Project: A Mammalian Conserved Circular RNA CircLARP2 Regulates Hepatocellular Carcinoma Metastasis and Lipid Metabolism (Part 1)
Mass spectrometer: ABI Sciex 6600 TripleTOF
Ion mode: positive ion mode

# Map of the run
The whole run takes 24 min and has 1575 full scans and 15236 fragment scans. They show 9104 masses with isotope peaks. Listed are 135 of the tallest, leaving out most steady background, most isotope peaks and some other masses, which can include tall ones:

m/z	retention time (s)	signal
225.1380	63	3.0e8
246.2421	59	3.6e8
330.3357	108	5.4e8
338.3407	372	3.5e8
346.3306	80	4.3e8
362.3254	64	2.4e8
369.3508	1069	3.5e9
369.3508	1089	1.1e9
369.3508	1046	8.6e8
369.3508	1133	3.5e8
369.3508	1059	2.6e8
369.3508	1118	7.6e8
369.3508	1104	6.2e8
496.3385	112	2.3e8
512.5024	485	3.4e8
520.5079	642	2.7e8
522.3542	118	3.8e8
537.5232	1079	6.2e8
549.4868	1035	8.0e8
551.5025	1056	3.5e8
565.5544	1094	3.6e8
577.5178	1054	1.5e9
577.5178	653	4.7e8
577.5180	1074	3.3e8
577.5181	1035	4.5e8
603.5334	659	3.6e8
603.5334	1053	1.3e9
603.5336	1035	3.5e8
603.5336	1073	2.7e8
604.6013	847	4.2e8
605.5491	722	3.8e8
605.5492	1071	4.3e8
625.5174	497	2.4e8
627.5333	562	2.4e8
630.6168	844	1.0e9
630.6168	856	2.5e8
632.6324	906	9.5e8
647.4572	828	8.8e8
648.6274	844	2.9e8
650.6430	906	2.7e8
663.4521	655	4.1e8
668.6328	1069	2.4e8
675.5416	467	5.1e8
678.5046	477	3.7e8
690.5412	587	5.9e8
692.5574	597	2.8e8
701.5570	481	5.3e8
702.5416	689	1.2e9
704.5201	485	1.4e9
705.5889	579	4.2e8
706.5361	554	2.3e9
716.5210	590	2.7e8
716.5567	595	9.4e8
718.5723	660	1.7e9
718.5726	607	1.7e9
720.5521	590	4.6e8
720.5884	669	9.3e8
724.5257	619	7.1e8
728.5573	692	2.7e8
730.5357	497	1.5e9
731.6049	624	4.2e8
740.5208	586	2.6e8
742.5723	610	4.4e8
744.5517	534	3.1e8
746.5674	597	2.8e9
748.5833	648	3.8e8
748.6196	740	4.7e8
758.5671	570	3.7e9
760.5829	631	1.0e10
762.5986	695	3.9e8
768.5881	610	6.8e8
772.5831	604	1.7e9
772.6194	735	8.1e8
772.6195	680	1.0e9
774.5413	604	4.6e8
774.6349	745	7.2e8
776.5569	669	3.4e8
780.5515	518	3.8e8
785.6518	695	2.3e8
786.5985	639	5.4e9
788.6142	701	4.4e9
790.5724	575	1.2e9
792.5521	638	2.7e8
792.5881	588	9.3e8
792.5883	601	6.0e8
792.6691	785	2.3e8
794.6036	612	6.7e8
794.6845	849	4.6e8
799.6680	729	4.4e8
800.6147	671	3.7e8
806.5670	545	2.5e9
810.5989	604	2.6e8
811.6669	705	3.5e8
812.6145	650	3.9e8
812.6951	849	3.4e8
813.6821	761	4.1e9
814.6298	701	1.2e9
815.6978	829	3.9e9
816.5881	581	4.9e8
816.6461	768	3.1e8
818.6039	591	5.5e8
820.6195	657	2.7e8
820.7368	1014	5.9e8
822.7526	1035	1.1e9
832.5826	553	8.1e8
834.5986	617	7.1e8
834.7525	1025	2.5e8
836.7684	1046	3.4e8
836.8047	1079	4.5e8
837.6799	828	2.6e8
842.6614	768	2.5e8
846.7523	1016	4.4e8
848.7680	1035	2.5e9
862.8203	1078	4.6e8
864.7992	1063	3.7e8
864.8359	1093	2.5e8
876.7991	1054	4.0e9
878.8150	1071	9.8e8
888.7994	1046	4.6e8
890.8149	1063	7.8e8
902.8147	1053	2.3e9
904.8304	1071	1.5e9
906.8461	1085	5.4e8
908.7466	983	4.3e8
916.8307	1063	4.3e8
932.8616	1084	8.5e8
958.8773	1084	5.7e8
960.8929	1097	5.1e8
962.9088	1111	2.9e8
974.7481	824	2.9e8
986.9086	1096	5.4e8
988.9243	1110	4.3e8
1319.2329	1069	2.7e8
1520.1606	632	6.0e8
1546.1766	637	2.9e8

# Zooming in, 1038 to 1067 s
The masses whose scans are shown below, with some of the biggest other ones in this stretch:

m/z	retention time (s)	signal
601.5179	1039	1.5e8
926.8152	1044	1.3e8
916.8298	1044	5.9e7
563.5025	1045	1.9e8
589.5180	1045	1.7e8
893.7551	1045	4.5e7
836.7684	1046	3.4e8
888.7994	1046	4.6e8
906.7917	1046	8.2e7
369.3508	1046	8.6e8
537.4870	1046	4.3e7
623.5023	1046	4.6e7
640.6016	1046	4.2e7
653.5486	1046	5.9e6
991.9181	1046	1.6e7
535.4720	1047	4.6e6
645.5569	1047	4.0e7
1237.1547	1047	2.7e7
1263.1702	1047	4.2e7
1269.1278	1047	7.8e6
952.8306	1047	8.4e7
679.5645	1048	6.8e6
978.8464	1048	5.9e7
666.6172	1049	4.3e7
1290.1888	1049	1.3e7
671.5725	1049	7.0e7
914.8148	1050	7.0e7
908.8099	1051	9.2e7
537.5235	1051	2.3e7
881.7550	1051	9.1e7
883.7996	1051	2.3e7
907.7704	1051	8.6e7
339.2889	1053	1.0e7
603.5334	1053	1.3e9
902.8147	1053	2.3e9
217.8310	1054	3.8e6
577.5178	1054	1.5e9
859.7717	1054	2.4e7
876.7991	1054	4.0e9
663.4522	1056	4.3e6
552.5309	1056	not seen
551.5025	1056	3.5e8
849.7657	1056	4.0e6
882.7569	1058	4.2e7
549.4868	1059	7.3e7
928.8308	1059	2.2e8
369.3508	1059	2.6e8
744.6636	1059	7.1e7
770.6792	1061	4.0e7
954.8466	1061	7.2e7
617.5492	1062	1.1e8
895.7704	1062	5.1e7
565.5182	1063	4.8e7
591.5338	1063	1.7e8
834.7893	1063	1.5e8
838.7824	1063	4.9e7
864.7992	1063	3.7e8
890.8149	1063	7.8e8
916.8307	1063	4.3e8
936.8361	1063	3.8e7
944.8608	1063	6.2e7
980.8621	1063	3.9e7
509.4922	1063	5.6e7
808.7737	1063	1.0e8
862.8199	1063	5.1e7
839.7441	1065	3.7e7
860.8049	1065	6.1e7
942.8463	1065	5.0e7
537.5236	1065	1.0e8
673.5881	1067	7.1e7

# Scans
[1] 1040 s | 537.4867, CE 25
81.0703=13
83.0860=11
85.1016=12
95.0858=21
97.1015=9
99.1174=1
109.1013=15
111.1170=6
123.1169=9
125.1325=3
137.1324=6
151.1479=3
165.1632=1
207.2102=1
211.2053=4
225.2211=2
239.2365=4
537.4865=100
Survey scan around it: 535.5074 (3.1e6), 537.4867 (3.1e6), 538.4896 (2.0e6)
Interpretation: Precursor ion composition C34H65O4+; no structure assigned.
Peak assignments:
m/z 537.4865 precursor
m/z 239.2365 C16H31O+
m/z 225.2211 C15H29O+
m/z 211.2053 C14H27O+
m/z 207.2102 C15H27+
m/z 165.1632 C12H21+
m/z 151.1479 C11H19+
m/z 137.1324 C10H17+
m/z 125.1325 C9H17+
m/z 123.1169 C9H15+
m/z 111.1170 C8H15+
m/z 109.1013 C8H13+
m/z 99.1174 C7H15+
m/z 97.1015 C7H13+
m/z 95.0858 C7H11+
m/z 85.1016 C6H13+
m/z 83.0860 C6H11+
m/z 81.0703 C6H9+

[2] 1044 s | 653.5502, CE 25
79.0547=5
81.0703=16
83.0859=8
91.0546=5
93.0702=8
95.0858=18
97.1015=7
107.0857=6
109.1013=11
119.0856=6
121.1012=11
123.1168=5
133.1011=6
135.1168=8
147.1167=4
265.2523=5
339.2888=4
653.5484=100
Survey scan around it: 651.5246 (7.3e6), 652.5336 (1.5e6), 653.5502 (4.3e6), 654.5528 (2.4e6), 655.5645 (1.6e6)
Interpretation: Ion formula probably C43H73O4+. Confidence 0.88. Class: Glycerolipids.
Peak assignments:
m/z 653.5484 precursor
m/z 339.2888 C21H39O3+
m/z 265.2523 C18H33O+
m/z 147.1167 C11H15+
m/z 135.1168 C10H15+
m/z 133.1011 C10H13+
m/z 123.1168 C9H15+
m/z 121.1012 C9H13+
m/z 119.0856 C9H11+
m/z 109.1013 C8H13+
m/z 107.0857 C8H11+
m/z 97.1015 C7H13+
m/z 95.0858 C7H11+
m/z 93.0702 C7H9+
m/z 91.0546 C7H7+
m/z 83.0859 C6H11+
m/z 81.0703 C6H9+
m/z 79.0547 C6H7+

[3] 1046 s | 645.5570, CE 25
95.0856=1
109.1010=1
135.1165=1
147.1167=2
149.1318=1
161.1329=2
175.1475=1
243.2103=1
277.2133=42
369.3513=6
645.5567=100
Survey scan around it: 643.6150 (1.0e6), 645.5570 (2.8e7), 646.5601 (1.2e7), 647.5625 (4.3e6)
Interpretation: A weak lead: CE 16:1, C43H74O2, [M+Na]+. Confidence 0.62.
Peak assignments:
m/z 645.5567 precursor
m/z 369.3513 C27H45+
m/z 277.2133 C16H30NaO2+
m/z 147.1167 C11H15+

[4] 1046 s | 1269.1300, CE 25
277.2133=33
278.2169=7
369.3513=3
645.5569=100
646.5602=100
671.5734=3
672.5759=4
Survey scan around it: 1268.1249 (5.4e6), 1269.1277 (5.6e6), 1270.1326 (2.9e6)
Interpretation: Ion formula probably C86H148NaO4+. The selected precursor is its M+1 isotope peak.

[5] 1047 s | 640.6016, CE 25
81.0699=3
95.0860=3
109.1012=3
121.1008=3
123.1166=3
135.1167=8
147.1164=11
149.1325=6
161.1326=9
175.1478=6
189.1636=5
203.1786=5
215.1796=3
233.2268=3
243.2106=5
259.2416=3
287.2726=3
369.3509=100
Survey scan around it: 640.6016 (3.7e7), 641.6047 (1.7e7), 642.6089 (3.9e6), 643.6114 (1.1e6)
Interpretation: Elutes with scan 3, and together they fit one molecule, C43H74O2, as [M+Na]+ there and [M+NH4]+ here. Level 3: CE 16:1 | C43H74O2 | [M+NH4]+.
Peak assignments:
m/z 369.3509 C27H45+
m/z 243.2106 C18H27+
m/z 189.1636 C14H21+
m/z 175.1478 C13H19+
m/z 161.1326 C12H17+
m/z 149.1325 C11H17+
m/z 147.1164 C11H15+
m/z 135.1167 C10H15+

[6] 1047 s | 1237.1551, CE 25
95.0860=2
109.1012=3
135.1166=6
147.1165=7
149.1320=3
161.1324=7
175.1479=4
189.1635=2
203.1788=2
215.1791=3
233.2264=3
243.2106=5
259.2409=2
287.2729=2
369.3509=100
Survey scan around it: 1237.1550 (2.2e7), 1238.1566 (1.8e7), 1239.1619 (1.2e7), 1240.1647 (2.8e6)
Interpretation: Low-mass fragments fit 161.1324 C12H17+, 147.1165 C11H15+, 135.1166 C10H15+. No confident formula. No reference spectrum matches.

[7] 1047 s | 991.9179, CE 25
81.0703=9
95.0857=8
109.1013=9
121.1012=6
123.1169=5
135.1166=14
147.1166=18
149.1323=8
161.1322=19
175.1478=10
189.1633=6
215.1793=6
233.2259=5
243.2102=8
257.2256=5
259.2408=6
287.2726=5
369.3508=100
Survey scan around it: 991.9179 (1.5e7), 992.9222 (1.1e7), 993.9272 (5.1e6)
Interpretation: Low-mass fragments fit 161.1322 C12H17+, 149.1323 C11H17+, 147.1166 C11H15+, 135.1166 C10H15+, 123.1169 C9H15+, 121.1012 C9H13+, 109.1013 C8H13+, 95.0857 C7H11+, 81.0703 C6H9+. No confident formula. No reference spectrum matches.

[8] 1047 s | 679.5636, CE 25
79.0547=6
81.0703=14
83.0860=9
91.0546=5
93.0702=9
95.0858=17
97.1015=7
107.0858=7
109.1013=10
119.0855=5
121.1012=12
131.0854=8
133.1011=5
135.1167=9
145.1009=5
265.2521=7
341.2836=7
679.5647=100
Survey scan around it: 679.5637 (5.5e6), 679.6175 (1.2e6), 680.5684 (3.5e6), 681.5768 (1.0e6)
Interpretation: C45H75O4+; most likely C45H76O5 as [M+H-H2O]+. No structure assigned. Confidence 0.80.
Peak assignments:
m/z 679.5647 precursor
m/z 341.2836 C24H37O+
m/z 265.2521 C18H33O+
m/z 145.1009 C11H13+
m/z 135.1167 C10H15+
m/z 133.1011 C10H13+
m/z 131.0854 C10H11+
m/z 121.1012 C9H13+
m/z 119.0855 C9H11+
m/z 109.1013 C8H13+
m/z 107.0858 C8H11+
m/z 97.1015 C7H13+
m/z 95.0858 C7H11+
m/z 93.0702 C7H9+
m/z 91.0546 C7H7+
m/z 83.0860 C6H11+
m/z 81.0703 C6H9+
m/z 79.0547 C6H7+

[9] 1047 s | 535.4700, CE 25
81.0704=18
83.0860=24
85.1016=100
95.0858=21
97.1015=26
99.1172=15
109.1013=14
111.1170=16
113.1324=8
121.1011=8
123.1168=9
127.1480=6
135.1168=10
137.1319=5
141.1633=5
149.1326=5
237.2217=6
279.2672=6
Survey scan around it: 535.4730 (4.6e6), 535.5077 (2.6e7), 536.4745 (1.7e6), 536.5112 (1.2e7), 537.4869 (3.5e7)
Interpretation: Ranked ion formulas (unconfirmed): C34H63O4+ 0.70. Assuming C34H63O4+: assigned ions: 237.2217 C16H29O+, 149.1326 C11H17+, 141.1633 C10H21+, 137.1319 C10H17+, 135.1168 C10H15+, 127.1480 C9H19+, 123.1168 C9H15+, 121.1011 C9H13+, 113.1324 C8H17+, 111.1170 C8H15+, 109.1013 C8H13+, 99.1172 C7H15+, 97.1015 C7H13+, 95.0858 C7H11+, 85.1016 C6H13+, 83.0860 C6H11+, 81.0704 C6H9+. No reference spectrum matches. The spectrum may be mixed.

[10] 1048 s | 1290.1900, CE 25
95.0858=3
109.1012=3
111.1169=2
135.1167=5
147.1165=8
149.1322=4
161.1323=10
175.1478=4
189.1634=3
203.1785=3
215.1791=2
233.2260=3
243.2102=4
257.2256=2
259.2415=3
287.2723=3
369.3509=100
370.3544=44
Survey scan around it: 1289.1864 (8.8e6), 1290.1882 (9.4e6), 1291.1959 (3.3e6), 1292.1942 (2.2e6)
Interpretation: Low-mass fragments fit 161.1323 C12H17+, 147.1165 C11H15+, 135.1167 C10H15+. No confident formula. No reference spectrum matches.

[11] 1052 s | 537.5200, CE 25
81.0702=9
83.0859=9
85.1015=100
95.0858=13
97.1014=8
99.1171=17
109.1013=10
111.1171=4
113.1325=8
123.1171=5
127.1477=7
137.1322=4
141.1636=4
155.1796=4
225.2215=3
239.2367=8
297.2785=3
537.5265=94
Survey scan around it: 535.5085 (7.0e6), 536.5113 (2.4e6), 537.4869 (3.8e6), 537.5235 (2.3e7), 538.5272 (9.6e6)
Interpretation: Low-mass fragments fit 123.1171 C9H15+, 113.1325 C8H17+, 109.1013 C8H13+, 99.1171 C7H15+, 97.1014 C7H13+, 95.0858 C7H11+, 85.1015 C6H13+, 83.0859 C6H11+, 81.0702 C6H9+. No confident formula. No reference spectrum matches.

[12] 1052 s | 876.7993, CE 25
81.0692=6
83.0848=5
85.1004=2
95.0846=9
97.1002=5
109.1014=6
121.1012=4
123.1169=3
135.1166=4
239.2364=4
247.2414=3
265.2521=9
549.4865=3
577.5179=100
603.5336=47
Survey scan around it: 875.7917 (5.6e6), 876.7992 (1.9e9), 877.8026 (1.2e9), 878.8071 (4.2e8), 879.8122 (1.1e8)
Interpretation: triacylglycerol; TG 52:2; C55H102O6; [M+NH4]+. Only the total of carbons and double bonds is known.
Peak assignments:
m/z 603.5336 C39H71O4+
m/z 577.5179 C37H69O4+
m/z 265.2521 C18H33O+
m/z 239.2364 C16H31O+
m/z 109.1014 C8H13+
m/z 83.0848 C6H11+
m/z 81.0692 C6H9+

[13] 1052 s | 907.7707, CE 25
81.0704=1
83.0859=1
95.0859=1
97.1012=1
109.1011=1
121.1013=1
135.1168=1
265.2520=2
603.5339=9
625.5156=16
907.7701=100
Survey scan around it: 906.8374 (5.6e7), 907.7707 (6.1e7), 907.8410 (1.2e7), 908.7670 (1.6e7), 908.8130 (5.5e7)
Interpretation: Level 3: C57H104O6 | [M+Na]+ | TG 54:3 or isomer. Only the total of carbons and double bonds is known.
Peak assignments:
m/z 907.7701 precursor
m/z 625.5156 C39H70NaO4+
m/z 265.2520 C18H33O+
m/z 135.1168 C10H15+
m/z 121.1013 C9H13+
m/z 109.1011 C8H13+
m/z 97.1012 C7H13+
m/z 95.0859 C7H11+
m/z 83.0859 C6H11+
m/z 81.0704 C6H9+

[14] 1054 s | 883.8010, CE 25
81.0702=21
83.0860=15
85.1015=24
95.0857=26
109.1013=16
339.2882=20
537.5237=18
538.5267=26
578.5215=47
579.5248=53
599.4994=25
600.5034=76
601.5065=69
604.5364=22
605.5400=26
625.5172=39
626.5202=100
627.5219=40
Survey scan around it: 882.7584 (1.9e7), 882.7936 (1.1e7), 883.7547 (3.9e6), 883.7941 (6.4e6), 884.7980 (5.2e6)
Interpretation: Low-mass fragments fit 109.1013 C8H13+, 95.0857 C7H11+, 85.1015 C6H13+, 83.0860 C6H11+, 81.0702 C6H9+. No confident formula. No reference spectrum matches.

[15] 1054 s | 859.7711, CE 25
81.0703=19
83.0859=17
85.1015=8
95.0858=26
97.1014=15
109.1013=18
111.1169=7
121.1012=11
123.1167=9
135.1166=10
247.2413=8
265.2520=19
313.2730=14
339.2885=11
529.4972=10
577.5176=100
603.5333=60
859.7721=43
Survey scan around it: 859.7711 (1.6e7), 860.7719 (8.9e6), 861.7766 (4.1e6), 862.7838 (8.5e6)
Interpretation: Elutes with scan 12, and the two masses fit one molecule, C55H102O6, as [M+NH4]+ there and [M+H]+ here. That would make the ion C55H103O6+.
Peak assignments:
m/z 859.7721 precursor
m/z 603.5333 C39H71O4+
m/z 529.4972 C36H65O2+
m/z 313.2730 C19H37O3+
m/z 265.2520 C18H33O+
m/z 247.2413 C18H31+
m/z 135.1166 C10H15+
m/z 123.1167 C9H15+
m/z 121.1012 C9H13+
m/z 111.1169 C8H15+
m/z 109.1013 C8H13+
m/z 97.1014 C7H13+
m/z 95.0858 C7H11+
m/z 85.1015 C6H13+
m/z 83.0859 C6H11+
m/z 81.0703 C6H9+

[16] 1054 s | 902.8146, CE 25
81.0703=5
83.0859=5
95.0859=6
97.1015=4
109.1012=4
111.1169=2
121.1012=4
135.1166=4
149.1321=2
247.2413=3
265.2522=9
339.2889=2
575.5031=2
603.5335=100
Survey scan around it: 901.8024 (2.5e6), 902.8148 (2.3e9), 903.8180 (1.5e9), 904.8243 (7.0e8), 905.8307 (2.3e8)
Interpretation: [M+NH4]+ of TG 54:3, C57H104O6 (rule-based lipid annotation).
Peak assignments:
m/z 603.5335 C39H71O4+
m/z 265.2522 C18H33O+
m/z 135.1166 C10H15+
m/z 121.1012 C9H13+
m/z 109.1012 C8H13+
m/z 97.1015 C7H13+
m/z 95.0859 C7H11+
m/z 83.0859 C6H11+
m/z 81.0703 C6H9+

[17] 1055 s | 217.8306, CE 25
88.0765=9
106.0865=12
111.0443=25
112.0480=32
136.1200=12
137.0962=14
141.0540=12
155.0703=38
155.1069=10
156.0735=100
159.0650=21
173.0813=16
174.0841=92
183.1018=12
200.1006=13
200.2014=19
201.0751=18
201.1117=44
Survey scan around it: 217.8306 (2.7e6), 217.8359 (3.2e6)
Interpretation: No confident formula. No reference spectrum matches. The spectrum may be mixed.

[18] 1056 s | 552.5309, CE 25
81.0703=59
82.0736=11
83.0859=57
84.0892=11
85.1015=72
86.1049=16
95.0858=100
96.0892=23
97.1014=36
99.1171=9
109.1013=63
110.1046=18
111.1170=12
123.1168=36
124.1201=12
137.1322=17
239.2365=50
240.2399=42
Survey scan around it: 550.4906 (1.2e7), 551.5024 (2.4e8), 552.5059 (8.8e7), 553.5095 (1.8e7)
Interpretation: Low-mass fragments fit 137.1322 C10H17+, 123.1168 C9H15+, 111.1170 C8H15+, 109.1013 C8H13+, 99.1171 C7H15+, 97.1014 C7H13+, 95.0858 C7H11+, 85.1015 C6H13+, 83.0859 C6H11+, 81.0703 C6H9+. No confident formula. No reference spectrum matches.

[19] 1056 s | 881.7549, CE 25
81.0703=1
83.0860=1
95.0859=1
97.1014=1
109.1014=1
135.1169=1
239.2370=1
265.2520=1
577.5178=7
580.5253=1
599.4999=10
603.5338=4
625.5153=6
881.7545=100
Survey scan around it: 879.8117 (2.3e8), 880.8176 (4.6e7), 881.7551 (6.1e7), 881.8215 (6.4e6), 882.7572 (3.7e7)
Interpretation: C55H102NaO6+; most likely C55H102O6 as [M+Na]+. No structure assigned. Confidence 0.98.
Peak assignments:
m/z 881.7545 precursor
m/z 625.5153 C39H70NaO4+
m/z 599.4999 C37H68NaO4+
m/z 265.2520 C18H33O+
m/z 239.2370 C16H31O+
m/z 135.1169 C10H15+
m/z 109.1014 C8H13+
m/z 97.1014 C7H13+
m/z 95.0859 C7H11+
m/z 83.0860 C6H11+
m/z 81.0703 C6H9+

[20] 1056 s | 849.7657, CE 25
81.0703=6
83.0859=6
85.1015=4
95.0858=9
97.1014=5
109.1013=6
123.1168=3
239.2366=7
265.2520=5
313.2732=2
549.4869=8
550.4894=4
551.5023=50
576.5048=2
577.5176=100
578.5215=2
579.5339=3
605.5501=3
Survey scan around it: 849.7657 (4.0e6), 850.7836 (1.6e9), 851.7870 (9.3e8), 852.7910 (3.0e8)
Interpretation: Low-mass fragments fit 109.1013 C8H13+, 95.0858 C7H11+, 83.0859 C6H11+, 81.0703 C6H9+. No confident formula. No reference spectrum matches.

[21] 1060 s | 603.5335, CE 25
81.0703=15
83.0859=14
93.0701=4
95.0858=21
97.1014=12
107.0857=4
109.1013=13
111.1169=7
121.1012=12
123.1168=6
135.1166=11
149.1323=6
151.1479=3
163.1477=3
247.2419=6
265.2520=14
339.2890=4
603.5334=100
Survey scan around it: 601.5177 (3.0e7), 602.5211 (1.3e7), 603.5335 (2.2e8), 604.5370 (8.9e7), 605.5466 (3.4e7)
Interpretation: Comes out with scan 12, whose fragments include this mass, so it may be a piece broken off in the ion source. From this scan alone: The ion is C39H71O4+. Confidence 1.00. Class: Glycerolipids.
Peak assignments:
m/z 603.5334 precursor
m/z 339.2890 C21H39O3+
m/z 265.2520 C18H33O+
m/z 247.2419 C18H31+
m/z 163.1477 C12H19+
m/z 151.1479 C11H19+
m/z 149.1323 C11H17+
m/z 135.1166 C10H15+
m/z 123.1168 C9H15+
m/z 121.1012 C9H13+
m/z 111.1169 C8H15+
m/z 109.1013 C8H13+
m/z 107.0857 C8H11+
m/z 97.1014 C7H13+
m/z 95.0858 C7H11+
m/z 93.0701 C7H9+
m/z 83.0859 C6H11+
m/z 81.0703 C6H9+

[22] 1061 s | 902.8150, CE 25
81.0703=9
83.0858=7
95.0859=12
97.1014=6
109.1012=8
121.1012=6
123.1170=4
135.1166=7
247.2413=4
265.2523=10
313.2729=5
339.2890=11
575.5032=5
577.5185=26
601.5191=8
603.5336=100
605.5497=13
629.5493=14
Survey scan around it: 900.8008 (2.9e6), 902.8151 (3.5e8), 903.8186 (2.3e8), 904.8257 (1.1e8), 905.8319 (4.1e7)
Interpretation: triacylglycerol; TG 54:3; C57H104O6; [M+NH4]+. Sum composition; the individual chains are not resolved.
Peak assignments:
m/z 629.5493 C41H73O4+
m/z 605.5497 C39H73O4+
m/z 603.5336 C39H71O4+
m/z 601.5191 C39H69O4+
m/z 577.5185 C37H69O4+
m/z 575.5032 C37H67O4+
m/z 339.2890 C21H39O3+
m/z 265.2523 C18H33O+
m/z 135.1166 C10H15+
m/z 123.1170 C9H15+
m/z 121.1012 C9H13+
m/z 109.1012 C8H13+
m/z 97.1014 C7H13+
m/z 95.0859 C7H11+
m/z 83.0858 C6H11+
m/z 81.0703 C6H9+

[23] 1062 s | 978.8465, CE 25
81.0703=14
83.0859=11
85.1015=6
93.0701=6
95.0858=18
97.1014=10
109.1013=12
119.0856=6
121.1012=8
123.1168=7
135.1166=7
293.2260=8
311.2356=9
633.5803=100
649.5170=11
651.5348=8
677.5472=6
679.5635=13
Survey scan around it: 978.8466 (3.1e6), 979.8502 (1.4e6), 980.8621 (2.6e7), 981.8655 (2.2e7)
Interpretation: Ion formula probably C63H112NO6+.
Peak assignments:
m/z 651.5348 C43H71O4+
m/z 633.5803 C41H77O4+
m/z 293.2260 C22H29+
m/z 135.1166 C10H15+
m/z 123.1168 C9H15+
m/z 121.1012 C9H13+
m/z 119.0856 C9H11+
m/z 109.1013 C8H13+
m/z 97.1014 C7H13+
m/z 95.0858 C7H11+
m/z 93.0701 C7H9+
m/z 85.1015 C6H13+
m/z 83.0859 C6H11+
m/z 81.0703 C6H9+

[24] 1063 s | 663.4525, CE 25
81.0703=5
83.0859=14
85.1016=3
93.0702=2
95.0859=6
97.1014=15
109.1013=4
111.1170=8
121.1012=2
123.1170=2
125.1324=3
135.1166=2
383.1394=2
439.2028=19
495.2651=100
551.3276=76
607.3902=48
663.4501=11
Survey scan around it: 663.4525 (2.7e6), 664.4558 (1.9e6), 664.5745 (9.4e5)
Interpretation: Putatively Tris(2,4-di-tert-butylphenyl)phosphate (C42H63O4P, [M+H]+): CC(C)(C)c1ccc(OP(=O)(Oc2ccc(C(C)(C)C)cc2C(C)(C)C)Oc2ccc(C(C)(C)C)cc2C(C)(C)C)c(C(C)(C)C)c1.
Peak assignments:
m/z 663.4501 precursor
m/z 607.3902 C38H56O4P+
m/z 551.3276 C34H48O4P+
m/z 495.2651 C30H40O4P+
m/z 439.2028 C26H32O4P+

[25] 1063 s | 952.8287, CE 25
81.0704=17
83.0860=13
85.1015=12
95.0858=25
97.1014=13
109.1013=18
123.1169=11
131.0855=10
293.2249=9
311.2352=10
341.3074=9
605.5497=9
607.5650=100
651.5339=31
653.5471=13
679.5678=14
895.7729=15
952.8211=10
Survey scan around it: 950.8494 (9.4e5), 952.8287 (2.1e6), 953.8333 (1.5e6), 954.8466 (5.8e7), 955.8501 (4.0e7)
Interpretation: C61H110NO6+; most likely C61H106O6 as [M+NH4]+. No structure assigned. Confidence 0.97. Class: Glycerolipids.
Peak assignments:
m/z 895.7729 C58H103O6+
m/z 679.5678 C45H75O4+
m/z 651.5339 C43H71O4+
m/z 607.5650 C39H75O4+
m/z 605.5497 C39H73O4+
m/z 131.0855 C10H11+
m/z 123.1169 C9H15+
m/z 109.1013 C8H13+
m/z 97.1014 C7H13+
m/z 95.0858 C7H11+
m/z 85.1015 C6H13+
m/z 83.0860 C6H11+
m/z 81.0704 C6H9+

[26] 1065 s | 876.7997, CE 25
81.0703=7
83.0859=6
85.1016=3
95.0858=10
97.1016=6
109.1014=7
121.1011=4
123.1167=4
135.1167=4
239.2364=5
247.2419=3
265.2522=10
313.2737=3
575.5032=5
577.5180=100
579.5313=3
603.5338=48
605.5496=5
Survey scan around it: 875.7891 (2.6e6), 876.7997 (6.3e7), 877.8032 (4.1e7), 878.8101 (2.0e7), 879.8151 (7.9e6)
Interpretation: Elutes with scan 19, and together they fit one molecule, C55H102O6, as [M+Na]+ there and [M+NH4]+ here. triacylglycerol; TG 52:2; C55H102O6; [M+NH4]+. Sum composition; the individual chains are not resolved.
Peak assignments:
m/z 605.5496 C39H73O4+
m/z 603.5338 C39H71O4+
m/z 577.5180 C37H69O4+
m/z 575.5032 C37H67O4+
m/z 265.2522 C18H33O+
m/z 239.2364 C16H31O+
m/z 135.1167 C10H15+
m/z 121.1011 C9H13+
m/z 109.1014 C8H13+
m/z 97.1016 C7H13+
m/z 95.0858 C7H11+
m/z 83.0859 C6H11+
m/z 81.0703 C6H9+

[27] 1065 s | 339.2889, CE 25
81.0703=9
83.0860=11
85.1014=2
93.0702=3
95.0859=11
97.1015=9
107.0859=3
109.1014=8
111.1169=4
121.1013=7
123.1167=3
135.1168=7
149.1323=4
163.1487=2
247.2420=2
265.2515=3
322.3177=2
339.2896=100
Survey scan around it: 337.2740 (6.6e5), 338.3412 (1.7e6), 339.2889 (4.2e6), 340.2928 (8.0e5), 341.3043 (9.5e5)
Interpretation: The ion is C21H39O3+. Confidence 1.00. Class: Glycerolipids. May be an in-source fragment.
Peak assignments:
m/z 339.2896 precursor
m/z 247.2420 C18H31+
m/z 163.1487 C12H19+
m/z 149.1323 C11H17+
m/z 135.1168 C10H15+
m/z 123.1167 C9H15+
m/z 121.1013 C9H13+
m/z 111.1169 C8H15+
m/z 109.1014 C8H13+
m/z 107.0859 C8H11+
m/z 97.1015 C7H13+
m/z 95.0859 C7H11+
m/z 93.0702 C7H9+
m/z 85.1014 C6H13+
m/z 83.0860 C6H11+
m/z 81.0703 C6H9+

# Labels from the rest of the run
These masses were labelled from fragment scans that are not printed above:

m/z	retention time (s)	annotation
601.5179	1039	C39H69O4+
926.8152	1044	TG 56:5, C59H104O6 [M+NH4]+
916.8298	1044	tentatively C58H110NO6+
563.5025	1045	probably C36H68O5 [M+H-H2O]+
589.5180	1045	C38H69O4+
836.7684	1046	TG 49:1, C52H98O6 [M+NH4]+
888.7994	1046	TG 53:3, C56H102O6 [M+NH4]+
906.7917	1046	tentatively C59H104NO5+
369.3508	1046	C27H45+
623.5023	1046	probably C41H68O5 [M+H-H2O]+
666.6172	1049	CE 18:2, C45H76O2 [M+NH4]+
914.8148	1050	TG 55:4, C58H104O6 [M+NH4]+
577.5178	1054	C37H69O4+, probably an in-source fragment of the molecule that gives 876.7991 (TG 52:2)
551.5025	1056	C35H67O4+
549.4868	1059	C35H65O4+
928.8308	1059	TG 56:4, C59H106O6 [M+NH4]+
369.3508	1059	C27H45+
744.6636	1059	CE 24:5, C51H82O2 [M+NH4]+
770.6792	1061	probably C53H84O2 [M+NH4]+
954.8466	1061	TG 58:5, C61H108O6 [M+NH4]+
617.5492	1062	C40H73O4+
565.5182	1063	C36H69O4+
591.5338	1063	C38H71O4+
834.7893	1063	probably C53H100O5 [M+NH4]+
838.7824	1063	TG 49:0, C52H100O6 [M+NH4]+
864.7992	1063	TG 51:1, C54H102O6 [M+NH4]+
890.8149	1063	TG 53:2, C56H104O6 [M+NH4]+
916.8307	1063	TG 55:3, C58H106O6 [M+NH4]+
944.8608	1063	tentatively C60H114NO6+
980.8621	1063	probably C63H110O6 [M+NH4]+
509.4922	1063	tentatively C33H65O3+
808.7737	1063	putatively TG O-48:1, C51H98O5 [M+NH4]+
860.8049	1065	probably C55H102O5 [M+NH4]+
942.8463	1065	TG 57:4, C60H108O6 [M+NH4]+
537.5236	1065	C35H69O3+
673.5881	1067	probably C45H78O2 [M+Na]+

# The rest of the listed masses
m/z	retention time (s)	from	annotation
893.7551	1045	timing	probably [M+Na]+ of the molecule that gives 888.7994 (TG 53:3)
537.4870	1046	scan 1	C34H65O4+
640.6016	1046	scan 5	CE 16:1, C43H74O2 [M+NH4]+
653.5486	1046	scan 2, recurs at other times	tentatively C43H73O4+ (perhaps background, or a peak's tail)
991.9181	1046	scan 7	not assigned
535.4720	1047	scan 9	not assigned
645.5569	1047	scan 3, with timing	probably [M+Na]+ of the molecule that gives 640.6016 (CE 16:1)
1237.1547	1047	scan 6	not assigned
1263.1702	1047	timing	probably [2M+NH4]+ of the molecule that gives 640.6016 (CE 16:1)
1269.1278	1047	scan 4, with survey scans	probably an isotope peak of 1268.1249
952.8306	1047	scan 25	probably C61H106O6 [M+NH4]+
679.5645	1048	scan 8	probably C45H76O5 [M+H-H2O]+
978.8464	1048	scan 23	tentatively C63H112NO6+
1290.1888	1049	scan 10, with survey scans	probably an isotope peak of 1289.1864
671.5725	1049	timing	probably [M+Na]+ of the molecule that gives 666.6172 (CE 18:2)
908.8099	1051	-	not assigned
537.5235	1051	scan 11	not assigned
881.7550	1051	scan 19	probably C55H102O6 [M+Na]+
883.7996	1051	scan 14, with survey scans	probably an isotope peak of 882.7932
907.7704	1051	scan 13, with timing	probably [M+Na]+ of the molecule that gives 902.8147 (TG 54:3)
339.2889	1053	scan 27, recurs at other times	C21H39O3+ (perhaps background, or a peak's tail)
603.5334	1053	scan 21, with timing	C39H71O4+, probably an in-source fragment of the molecule that gives 876.7991 (TG 52:2)
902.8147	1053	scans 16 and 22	TG 54:3, C57H104O6 [M+NH4]+
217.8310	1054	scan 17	not assigned
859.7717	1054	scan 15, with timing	probably [M+H]+ of the molecule that gives 876.7991 (TG 52:2)
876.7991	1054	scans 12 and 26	TG 52:2, C55H102O6 [M+NH4]+
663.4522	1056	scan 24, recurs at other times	putatively Tris(2,4-di-tert-butylphenyl)phosphate, C42H63O4P [M+H]+, usually a lab contaminant (perhaps background, or a peak's tail)
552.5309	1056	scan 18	not assigned
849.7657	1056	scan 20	not assigned
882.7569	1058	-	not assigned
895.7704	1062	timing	probably [M+Na]+ of the molecule that gives 890.8149 (TG 53:2)
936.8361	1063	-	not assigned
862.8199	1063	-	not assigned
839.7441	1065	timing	probably [M+Na]+ of the molecule that gives 834.7893 (C53H100O5)

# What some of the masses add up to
- At 1046 s, 2 masses probably come from one molecule, TG 53:3 (C56H102O6): 888.7994 [M+NH4]+ and 893.7551 [M+Na]+.
- At 1046 s, 3 masses probably come from one molecule, CE 16:1 (C43H74O2): 640.6016 [M+NH4]+, 645.5569 [M+Na]+ and 1263.1702 [2M+NH4]+.
- At 1049 s, 2 masses probably come from one molecule, CE 18:2 (C45H76O2): 666.6172 [M+NH4]+ and 671.5725 [M+Na]+.
- At 1053 s, 2 masses probably come from one molecule, TG 54:3 (C57H104O6): 902.8147 [M+NH4]+ and 907.7704 [M+Na]+.
- At 1054 s, 4 masses probably come from one molecule, TG 52:2 (C55H102O6): 876.7991 [M+NH4]+, 859.7717 [M+H]+, 577.5178 fragment and 603.5334 fragment.
- At 1063 s, 2 masses probably come from one molecule, TG 53:2 (C56H104O6): 890.8149 [M+NH4]+ and 895.7704 [M+Na]+.
- At 1063 s, 2 masses probably come from one molecule, C53H100O5: 834.7893 [M+NH4]+ and 839.7441 [M+Na]+.